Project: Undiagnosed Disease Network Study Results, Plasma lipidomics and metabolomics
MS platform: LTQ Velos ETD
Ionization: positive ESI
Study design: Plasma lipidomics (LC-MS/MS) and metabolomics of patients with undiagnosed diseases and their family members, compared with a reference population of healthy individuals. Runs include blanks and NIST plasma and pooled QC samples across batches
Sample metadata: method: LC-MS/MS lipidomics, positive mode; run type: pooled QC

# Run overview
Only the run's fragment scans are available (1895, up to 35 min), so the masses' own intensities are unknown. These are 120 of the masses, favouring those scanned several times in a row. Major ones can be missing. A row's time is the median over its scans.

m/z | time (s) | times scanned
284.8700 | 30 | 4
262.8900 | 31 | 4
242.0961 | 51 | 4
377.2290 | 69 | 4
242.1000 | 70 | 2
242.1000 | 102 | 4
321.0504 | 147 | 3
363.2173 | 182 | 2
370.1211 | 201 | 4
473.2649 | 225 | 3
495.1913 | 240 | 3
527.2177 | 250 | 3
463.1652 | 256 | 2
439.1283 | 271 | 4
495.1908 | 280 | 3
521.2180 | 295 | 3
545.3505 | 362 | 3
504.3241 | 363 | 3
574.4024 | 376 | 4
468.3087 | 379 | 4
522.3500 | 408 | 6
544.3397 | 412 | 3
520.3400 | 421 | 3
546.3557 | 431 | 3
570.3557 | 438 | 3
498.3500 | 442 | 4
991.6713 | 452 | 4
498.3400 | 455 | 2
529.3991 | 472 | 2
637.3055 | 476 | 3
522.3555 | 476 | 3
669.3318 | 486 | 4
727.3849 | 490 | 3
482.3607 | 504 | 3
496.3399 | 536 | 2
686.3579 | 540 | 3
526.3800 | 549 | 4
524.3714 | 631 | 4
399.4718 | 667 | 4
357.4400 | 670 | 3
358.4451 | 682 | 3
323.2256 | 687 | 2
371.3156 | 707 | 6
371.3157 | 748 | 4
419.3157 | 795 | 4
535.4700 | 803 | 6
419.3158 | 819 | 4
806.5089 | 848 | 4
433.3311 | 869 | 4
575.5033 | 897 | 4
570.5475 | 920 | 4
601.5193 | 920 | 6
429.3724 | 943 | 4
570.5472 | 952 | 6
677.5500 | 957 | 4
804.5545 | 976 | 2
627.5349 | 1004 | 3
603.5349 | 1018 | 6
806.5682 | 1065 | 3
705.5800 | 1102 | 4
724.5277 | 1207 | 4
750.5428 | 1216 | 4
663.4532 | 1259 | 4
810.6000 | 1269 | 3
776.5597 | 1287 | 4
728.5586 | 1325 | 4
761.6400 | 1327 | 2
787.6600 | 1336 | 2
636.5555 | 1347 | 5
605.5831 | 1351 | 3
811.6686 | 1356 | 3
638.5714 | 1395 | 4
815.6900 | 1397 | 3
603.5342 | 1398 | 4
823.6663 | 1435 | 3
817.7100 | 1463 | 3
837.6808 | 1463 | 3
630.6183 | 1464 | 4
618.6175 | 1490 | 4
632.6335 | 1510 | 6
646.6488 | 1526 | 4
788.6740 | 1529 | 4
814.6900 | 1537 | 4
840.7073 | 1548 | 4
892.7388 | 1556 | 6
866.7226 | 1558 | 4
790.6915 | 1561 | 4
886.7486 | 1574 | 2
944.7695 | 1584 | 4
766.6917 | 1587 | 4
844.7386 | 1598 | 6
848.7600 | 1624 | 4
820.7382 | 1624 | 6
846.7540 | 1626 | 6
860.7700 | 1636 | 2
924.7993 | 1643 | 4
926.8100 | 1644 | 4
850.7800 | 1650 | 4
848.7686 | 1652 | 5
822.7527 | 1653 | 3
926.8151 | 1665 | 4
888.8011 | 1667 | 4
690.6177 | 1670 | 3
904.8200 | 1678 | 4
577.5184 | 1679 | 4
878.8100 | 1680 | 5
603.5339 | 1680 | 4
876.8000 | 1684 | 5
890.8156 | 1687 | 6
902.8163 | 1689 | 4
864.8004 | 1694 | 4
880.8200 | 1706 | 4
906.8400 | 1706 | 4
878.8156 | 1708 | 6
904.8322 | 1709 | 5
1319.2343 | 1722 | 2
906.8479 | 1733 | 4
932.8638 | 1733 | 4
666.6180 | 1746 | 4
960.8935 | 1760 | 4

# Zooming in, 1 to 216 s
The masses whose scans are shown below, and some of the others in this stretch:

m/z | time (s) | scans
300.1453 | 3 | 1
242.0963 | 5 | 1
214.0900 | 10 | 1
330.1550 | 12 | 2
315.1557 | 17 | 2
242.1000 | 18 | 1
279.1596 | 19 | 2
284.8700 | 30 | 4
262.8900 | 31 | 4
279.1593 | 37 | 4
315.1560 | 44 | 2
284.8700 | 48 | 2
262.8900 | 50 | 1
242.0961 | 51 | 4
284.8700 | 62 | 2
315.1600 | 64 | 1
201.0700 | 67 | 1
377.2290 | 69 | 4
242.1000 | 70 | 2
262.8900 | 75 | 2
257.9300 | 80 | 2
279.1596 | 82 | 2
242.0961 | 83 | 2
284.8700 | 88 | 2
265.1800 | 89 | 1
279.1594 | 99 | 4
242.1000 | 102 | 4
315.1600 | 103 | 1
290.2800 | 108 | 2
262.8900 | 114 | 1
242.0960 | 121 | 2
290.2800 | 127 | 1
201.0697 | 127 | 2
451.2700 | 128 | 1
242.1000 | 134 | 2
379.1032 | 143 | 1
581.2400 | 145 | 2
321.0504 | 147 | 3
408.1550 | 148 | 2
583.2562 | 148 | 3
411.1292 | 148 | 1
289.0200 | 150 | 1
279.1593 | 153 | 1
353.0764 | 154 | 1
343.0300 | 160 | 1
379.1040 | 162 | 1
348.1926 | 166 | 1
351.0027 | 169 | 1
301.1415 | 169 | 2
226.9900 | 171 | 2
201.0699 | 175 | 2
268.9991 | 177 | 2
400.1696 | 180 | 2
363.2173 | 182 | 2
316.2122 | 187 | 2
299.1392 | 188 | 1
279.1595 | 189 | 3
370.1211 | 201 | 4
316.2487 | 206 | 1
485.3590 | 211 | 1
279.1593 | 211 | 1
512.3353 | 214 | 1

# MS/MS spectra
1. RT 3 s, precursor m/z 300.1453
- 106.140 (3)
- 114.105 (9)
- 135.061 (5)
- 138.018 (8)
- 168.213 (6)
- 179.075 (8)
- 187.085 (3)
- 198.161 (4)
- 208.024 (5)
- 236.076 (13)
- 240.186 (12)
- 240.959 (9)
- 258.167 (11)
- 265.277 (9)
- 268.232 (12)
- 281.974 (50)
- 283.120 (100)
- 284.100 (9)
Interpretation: Ion formula probably C15H18N5O2+. Estimated probability 0.66.
Fragment ions: 283.120 C15H15N4O2+ loss of NH3

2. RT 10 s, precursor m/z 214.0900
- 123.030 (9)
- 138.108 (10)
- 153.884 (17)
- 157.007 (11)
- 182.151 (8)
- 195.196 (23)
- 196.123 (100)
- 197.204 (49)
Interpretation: Ion formula probably C10H16NO2S+. This scan alone may not settle the call. Some main peaks are unassigned, so the spectrum may be mixed.

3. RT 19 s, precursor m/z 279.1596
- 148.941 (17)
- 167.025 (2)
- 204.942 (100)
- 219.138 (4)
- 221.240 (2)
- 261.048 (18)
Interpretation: The ion is C16H23O4+. This scan alone may not settle the call. Some main peaks are unassigned, so the spectrum may be mixed.

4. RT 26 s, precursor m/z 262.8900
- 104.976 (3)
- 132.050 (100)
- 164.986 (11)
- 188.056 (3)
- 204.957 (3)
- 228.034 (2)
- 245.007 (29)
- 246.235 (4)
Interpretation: Reads as inorganic or metal-containing ion. This scan alone may not settle the call. Estimated probability 0.78.

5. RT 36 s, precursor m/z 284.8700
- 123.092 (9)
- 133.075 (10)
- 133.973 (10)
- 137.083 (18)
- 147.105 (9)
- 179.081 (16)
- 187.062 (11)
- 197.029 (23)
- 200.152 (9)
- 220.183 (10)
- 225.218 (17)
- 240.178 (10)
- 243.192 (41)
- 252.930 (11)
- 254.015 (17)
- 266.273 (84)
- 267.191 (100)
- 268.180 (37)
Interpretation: Reads as inorganic or metal-containing ion. This scan alone may not settle the call. Estimated probability 0.78.

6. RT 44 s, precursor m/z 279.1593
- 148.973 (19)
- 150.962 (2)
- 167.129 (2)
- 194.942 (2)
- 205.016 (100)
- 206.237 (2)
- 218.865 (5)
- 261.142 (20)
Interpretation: The ion is C16H23O4+. This scan alone may not settle the call. Some main peaks are unassigned, so the spectrum may be mixed.

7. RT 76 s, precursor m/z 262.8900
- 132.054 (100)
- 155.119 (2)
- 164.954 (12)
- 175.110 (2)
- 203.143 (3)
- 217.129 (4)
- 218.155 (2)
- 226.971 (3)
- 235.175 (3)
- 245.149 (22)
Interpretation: Reads as inorganic or metal-containing ion. This scan alone may not settle the call. Estimated probability 0.78.

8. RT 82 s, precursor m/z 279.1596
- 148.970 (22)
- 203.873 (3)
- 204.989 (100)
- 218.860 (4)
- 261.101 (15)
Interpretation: Ion formula probably C16H23O4+. This scan alone may not settle the call. Some main peaks are unassigned, so the spectrum may be mixed.

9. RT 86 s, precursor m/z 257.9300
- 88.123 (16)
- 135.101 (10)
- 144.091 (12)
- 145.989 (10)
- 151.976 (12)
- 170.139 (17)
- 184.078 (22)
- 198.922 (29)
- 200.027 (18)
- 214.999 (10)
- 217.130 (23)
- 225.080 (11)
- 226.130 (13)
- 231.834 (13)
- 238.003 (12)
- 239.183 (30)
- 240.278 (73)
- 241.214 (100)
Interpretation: Unknown.

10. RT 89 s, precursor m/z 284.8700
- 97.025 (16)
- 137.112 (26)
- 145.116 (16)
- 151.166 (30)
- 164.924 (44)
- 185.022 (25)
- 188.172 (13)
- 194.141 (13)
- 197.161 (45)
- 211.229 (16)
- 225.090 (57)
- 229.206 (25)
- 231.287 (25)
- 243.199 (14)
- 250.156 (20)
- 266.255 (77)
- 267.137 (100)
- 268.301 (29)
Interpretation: Reads as inorganic or metal-containing ion. This scan alone may not settle the call. Estimated probability 0.78.

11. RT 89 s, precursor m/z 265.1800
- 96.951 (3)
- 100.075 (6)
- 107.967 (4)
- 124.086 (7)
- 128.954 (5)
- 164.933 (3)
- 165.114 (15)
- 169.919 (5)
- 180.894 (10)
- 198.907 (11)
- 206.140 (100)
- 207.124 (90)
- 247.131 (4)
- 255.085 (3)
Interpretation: Unassigned.

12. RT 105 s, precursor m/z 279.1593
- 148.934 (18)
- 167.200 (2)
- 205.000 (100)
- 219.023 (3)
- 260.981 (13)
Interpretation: Ion formula probably C16H23O4+. This scan alone may not settle the call. Some main peaks are unassigned, so the spectrum may be mixed.

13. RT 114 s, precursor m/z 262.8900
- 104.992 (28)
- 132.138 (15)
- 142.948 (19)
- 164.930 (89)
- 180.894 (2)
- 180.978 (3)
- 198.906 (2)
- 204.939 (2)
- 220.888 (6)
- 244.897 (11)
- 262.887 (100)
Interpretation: Reads as inorganic or metal-containing ion. Estimated probability 0.80.

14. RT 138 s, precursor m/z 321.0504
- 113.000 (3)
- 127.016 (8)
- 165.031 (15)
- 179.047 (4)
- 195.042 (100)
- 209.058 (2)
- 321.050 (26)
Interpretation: Tentative formulas, best first: C8H19O9P2+ 0.68. Top candidate: [M+H]+ of C8H18O9P2. Under C8H19O9P2+: peaks explained: 195.042 C6H12O5P+, 165.031 C5H10O4P+, 127.016 C2H8O4P+.

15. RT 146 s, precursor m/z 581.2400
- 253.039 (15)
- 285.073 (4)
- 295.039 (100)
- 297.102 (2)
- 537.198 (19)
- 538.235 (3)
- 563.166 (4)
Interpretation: Ion formula probably C33H33N4O6+. Estimated probability 0.73. Likely class: Tetrapyrroles and derivatives. This scan alone may not settle the call.

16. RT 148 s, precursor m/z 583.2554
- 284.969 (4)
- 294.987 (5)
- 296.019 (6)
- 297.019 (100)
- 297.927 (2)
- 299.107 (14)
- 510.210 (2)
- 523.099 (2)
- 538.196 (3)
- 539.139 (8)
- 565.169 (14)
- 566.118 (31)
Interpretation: Ion formula probably C33H35N4O6+. This scan alone may not settle the call. Estimated probability 0.69.
Fragment ions: 299.107 C21H15O2+

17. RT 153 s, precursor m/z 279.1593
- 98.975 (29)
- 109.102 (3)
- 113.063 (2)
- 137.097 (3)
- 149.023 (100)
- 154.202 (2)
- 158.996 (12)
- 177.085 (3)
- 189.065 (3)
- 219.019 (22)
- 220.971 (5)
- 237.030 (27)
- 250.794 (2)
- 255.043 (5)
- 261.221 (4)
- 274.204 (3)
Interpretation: Ion C16H23O4+, likely [M+H]+ of C16H22O4; structure open. Estimated probability 0.84. Likely class: Benzene and substituted derivatives.
Chance of each structure for C16H22O4 [M+H]+: Dibutyl phthalate, CCCCOC(=O)c1ccccc1C(=O)OCCCC (0.14); Octyl hydrogen phthalate, CCCCCCCCOC(=O)c1ccccc1C(=O)O (0.04); Diisobutyl phthalate, CC(C)COC(=O)c1ccccc1C(=O)OCC(C)C (0.04); none of these (0.78)
Fragment ions: 149.023 C8H5O3+

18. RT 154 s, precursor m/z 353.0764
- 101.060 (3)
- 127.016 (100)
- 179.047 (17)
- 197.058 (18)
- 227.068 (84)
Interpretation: Ion C9H23O10P2+, likely [M+H]+ of C9H22O10P2; structure open. Estimated probability 0.83.
Chance of each structure for C9H22O10P2 [M+H]+: COP(=O)(OC)OCC(CO)(CO)COP(=O)(OC)OC (in silico) (0.18); none of these (0.82)
Fragment ions: 127.016 C2H8O4P+; 179.047 C6H12O4P+; 197.058 C6H14O5P+; 227.068 C7H16O6P+

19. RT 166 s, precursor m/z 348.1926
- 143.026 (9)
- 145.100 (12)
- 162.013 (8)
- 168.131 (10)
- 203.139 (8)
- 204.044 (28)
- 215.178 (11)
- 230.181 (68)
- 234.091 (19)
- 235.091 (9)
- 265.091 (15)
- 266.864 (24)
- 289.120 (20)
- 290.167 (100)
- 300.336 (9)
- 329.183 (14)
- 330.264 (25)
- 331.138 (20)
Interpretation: Mass differences fit C3H9N to 289.120.

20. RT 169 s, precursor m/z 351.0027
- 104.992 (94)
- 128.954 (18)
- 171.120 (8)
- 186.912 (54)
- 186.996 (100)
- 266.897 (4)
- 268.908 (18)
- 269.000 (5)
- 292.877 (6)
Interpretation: Reads as salt cluster ion (C8H12O8Na5+). Estimated probability 0.97.

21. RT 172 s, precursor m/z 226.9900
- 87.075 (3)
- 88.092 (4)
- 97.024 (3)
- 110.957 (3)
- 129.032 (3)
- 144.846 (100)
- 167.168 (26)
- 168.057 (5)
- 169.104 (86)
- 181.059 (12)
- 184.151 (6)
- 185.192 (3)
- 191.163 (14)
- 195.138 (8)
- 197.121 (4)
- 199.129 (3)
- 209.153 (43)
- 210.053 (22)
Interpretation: Reads as inorganic or metal-containing ion. This scan alone may not settle the call. Estimated probability 0.78.

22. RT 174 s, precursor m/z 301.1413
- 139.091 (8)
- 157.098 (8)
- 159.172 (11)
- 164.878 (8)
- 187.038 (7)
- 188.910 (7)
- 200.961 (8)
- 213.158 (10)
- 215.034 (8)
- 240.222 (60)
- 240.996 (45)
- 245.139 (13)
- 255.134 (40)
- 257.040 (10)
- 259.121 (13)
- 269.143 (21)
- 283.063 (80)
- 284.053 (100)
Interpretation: Ion formula probably C16H22NaO4+. This scan alone may not settle the call. Some main peaks are unassigned, so the spectrum may be mixed.

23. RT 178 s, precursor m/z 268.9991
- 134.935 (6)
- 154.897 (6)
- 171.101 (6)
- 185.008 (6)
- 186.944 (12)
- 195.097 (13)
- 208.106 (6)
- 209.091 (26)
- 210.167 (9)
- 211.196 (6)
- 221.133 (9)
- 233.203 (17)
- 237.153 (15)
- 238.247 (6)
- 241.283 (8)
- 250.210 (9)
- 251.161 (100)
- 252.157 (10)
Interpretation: Reads as salt cluster ion (C6H9O6Na4+). This scan alone may not settle the call. Estimated probability 0.87.

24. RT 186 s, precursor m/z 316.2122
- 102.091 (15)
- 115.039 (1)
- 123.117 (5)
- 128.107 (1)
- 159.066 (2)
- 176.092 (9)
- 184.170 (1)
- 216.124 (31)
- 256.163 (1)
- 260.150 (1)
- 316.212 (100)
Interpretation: [M+H]+ of C16H29NO5; best candidate, uncertain: COC(=O)CCC(=O)OCCN1C(C)(C)CC(O)CC1(C)C. Estimated probability 0.63.
Chance of each structure for C16H29NO5 [M+H]+: COC(=O)CCC(=O)OCCN1C(C)(C)CC(O)CC1(C)C (0.63); C=C(CC(=O)OC)OOCCN1C(C)(C)CC(O)CC1(C)C (0.06); COC(=O)CCC(=O)OCCN1C(C)(C)CCC(O)C1(C)C (0.03); none of these (0.28)
Fragment ions: 102.091 C5H12NO+; 123.117 C9H15+; 159.066 C7H11O4+; 176.092 C7H14NO4+; 184.170 C11H22NO+; 216.124 C10H18NO4+; 260.150 C12H22NO5+ loss of C4H8; 316.212 C16H30NO5+ precursor

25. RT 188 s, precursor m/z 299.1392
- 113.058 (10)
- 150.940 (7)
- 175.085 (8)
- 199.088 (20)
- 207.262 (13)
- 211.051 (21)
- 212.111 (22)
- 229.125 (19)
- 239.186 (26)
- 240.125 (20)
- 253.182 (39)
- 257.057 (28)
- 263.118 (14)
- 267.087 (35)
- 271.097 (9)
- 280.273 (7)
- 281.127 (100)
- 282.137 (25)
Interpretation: Ion C17H19N2O3+, likely [M+H]+ of C17H18N2O3; structure open.

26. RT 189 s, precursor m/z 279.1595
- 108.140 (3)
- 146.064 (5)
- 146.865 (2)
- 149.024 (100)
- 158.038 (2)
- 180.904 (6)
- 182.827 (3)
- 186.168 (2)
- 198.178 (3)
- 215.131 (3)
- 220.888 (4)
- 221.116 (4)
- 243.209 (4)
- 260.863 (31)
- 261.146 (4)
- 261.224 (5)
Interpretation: Ion C16H23O4+, likely [M+H]+ of C16H22O4; structure open. Estimated probability 0.76. Likely class: Benzene and substituted derivatives. This scan alone may not settle the call.
Chance of each structure for C16H22O4 [M+H]+: Dibutyl phthalate, CCCCOC(=O)c1ccccc1C(=O)OCCCC (0.23); Diisobutyl phthalate, CC(C)COC(=O)c1ccccc1C(=O)OCC(C)C (0.06); Octyl hydrogen phthalate, CCCCCCCCOC(=O)c1ccccc1C(=O)O (0.06); none of these (0.65)
Fragment ions: 149.024 C8H5O3+

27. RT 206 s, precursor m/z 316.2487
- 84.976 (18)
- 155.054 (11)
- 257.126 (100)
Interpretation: The ion is C17H34NO4+. This scan alone may not settle the call. Some main peaks are unassigned, so the spectrum may be mixed.

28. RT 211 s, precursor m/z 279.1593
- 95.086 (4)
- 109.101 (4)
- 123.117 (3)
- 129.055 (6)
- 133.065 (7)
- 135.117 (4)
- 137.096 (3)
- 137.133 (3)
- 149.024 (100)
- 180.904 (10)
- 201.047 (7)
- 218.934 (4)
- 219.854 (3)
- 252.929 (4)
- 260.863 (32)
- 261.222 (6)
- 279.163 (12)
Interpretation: Ion C16H23O4+, likely [M+H]+ of C16H22O4; structure open. Estimated probability 0.84.
Fragment ions: 95.086 C7H11+; 109.101 C8H13+; 129.055 C6H9O3+; 133.065 C9H9O+; 149.024 C8H5O3+

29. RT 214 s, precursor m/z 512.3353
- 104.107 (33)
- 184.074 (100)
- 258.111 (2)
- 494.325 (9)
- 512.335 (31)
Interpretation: A weak lead: LPC 16:0;O, C24H50NO8P, [M+H]+. Estimated probability 0.99.
Fragment ions: 104.107 C5H14NO+; 184.074 C5H15NO4P+; 494.325 C24H49NO7P+ loss of H2O; 512.335 C24H51NO8P+ precursor

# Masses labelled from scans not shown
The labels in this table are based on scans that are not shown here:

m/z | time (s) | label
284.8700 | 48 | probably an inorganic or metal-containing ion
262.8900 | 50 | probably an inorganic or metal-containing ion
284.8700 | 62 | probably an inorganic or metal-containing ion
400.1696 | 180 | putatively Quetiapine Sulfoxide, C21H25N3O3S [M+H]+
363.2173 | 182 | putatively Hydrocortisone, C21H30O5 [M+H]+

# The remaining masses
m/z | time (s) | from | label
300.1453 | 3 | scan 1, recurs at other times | tentatively C15H18N5O2+ (perhaps background, or a peak's tail)
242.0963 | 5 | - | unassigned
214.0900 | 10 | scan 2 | tentatively C10H16NO2S+ (the spectrum may be mixed)
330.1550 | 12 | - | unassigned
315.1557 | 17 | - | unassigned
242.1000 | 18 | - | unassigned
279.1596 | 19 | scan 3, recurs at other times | probably C16H23O4+ (the spectrum may be mixed) (perhaps background, or a peak's tail)
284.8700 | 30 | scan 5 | probably an inorganic or metal-containing ion
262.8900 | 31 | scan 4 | probably an inorganic or metal-containing ion
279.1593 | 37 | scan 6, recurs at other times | probably C16H23O4+ (the spectrum may be mixed) (perhaps background, or a peak's tail)
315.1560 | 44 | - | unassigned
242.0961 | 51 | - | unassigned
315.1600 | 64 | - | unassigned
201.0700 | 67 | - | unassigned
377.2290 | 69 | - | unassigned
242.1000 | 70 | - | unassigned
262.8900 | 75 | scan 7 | probably an inorganic or metal-containing ion
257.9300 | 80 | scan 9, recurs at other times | unassigned (perhaps background, or a peak's tail)
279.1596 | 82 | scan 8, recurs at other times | tentatively C16H23O4+ (the spectrum may be mixed) (perhaps background, or a peak's tail)
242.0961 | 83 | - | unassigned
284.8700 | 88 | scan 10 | probably an inorganic or metal-containing ion
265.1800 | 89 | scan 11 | unassigned
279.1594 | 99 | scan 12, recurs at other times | tentatively C16H23O4+ (the spectrum may be mixed) (perhaps background, or a peak's tail)
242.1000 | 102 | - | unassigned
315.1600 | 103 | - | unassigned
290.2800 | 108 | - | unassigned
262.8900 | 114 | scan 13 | probably an inorganic or metal-containing ion
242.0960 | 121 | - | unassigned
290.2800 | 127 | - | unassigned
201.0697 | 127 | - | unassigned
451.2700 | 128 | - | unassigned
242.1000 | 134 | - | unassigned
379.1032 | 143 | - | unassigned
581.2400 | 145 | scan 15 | tentatively C33H33N4O6+
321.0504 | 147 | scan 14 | unassigned
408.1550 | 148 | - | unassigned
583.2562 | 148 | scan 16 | tentatively C33H35N4O6+
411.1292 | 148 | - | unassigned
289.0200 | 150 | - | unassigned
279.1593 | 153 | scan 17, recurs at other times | probably C16H22O4 [M+H]+ (perhaps background, or a peak's tail)
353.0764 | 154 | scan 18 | probably C9H22O10P2 [M+H]+
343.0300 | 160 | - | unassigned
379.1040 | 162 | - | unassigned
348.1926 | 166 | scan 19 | unassigned
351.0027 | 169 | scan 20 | probably a salt cluster ion
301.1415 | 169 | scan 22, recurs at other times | tentatively C16H22NaO4+ (the spectrum may be mixed) (perhaps background, or a peak's tail)
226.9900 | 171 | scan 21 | probably an inorganic or metal-containing ion
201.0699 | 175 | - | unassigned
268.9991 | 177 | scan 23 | probably a salt cluster ion
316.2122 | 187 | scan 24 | tentatively COC(=O)CCC(=O)OCCN1C(C)(C)CC(O)CC1(C)C, C16H29NO5 [M+H]+, usually a lab contaminant
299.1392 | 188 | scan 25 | probably C17H18N2O3 [M+H]+
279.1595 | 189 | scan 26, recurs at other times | probably C16H22O4 [M+H]+ (perhaps background, or a peak's tail)
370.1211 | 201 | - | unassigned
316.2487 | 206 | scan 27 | probably C17H34NO4+ (the spectrum may be mixed)
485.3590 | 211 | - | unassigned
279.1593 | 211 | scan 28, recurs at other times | probably C16H22O4 [M+H]+ (perhaps background, or a peak's tail)
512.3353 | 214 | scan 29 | tentatively LPC 16:0;O, C24H50NO8P [M+H]+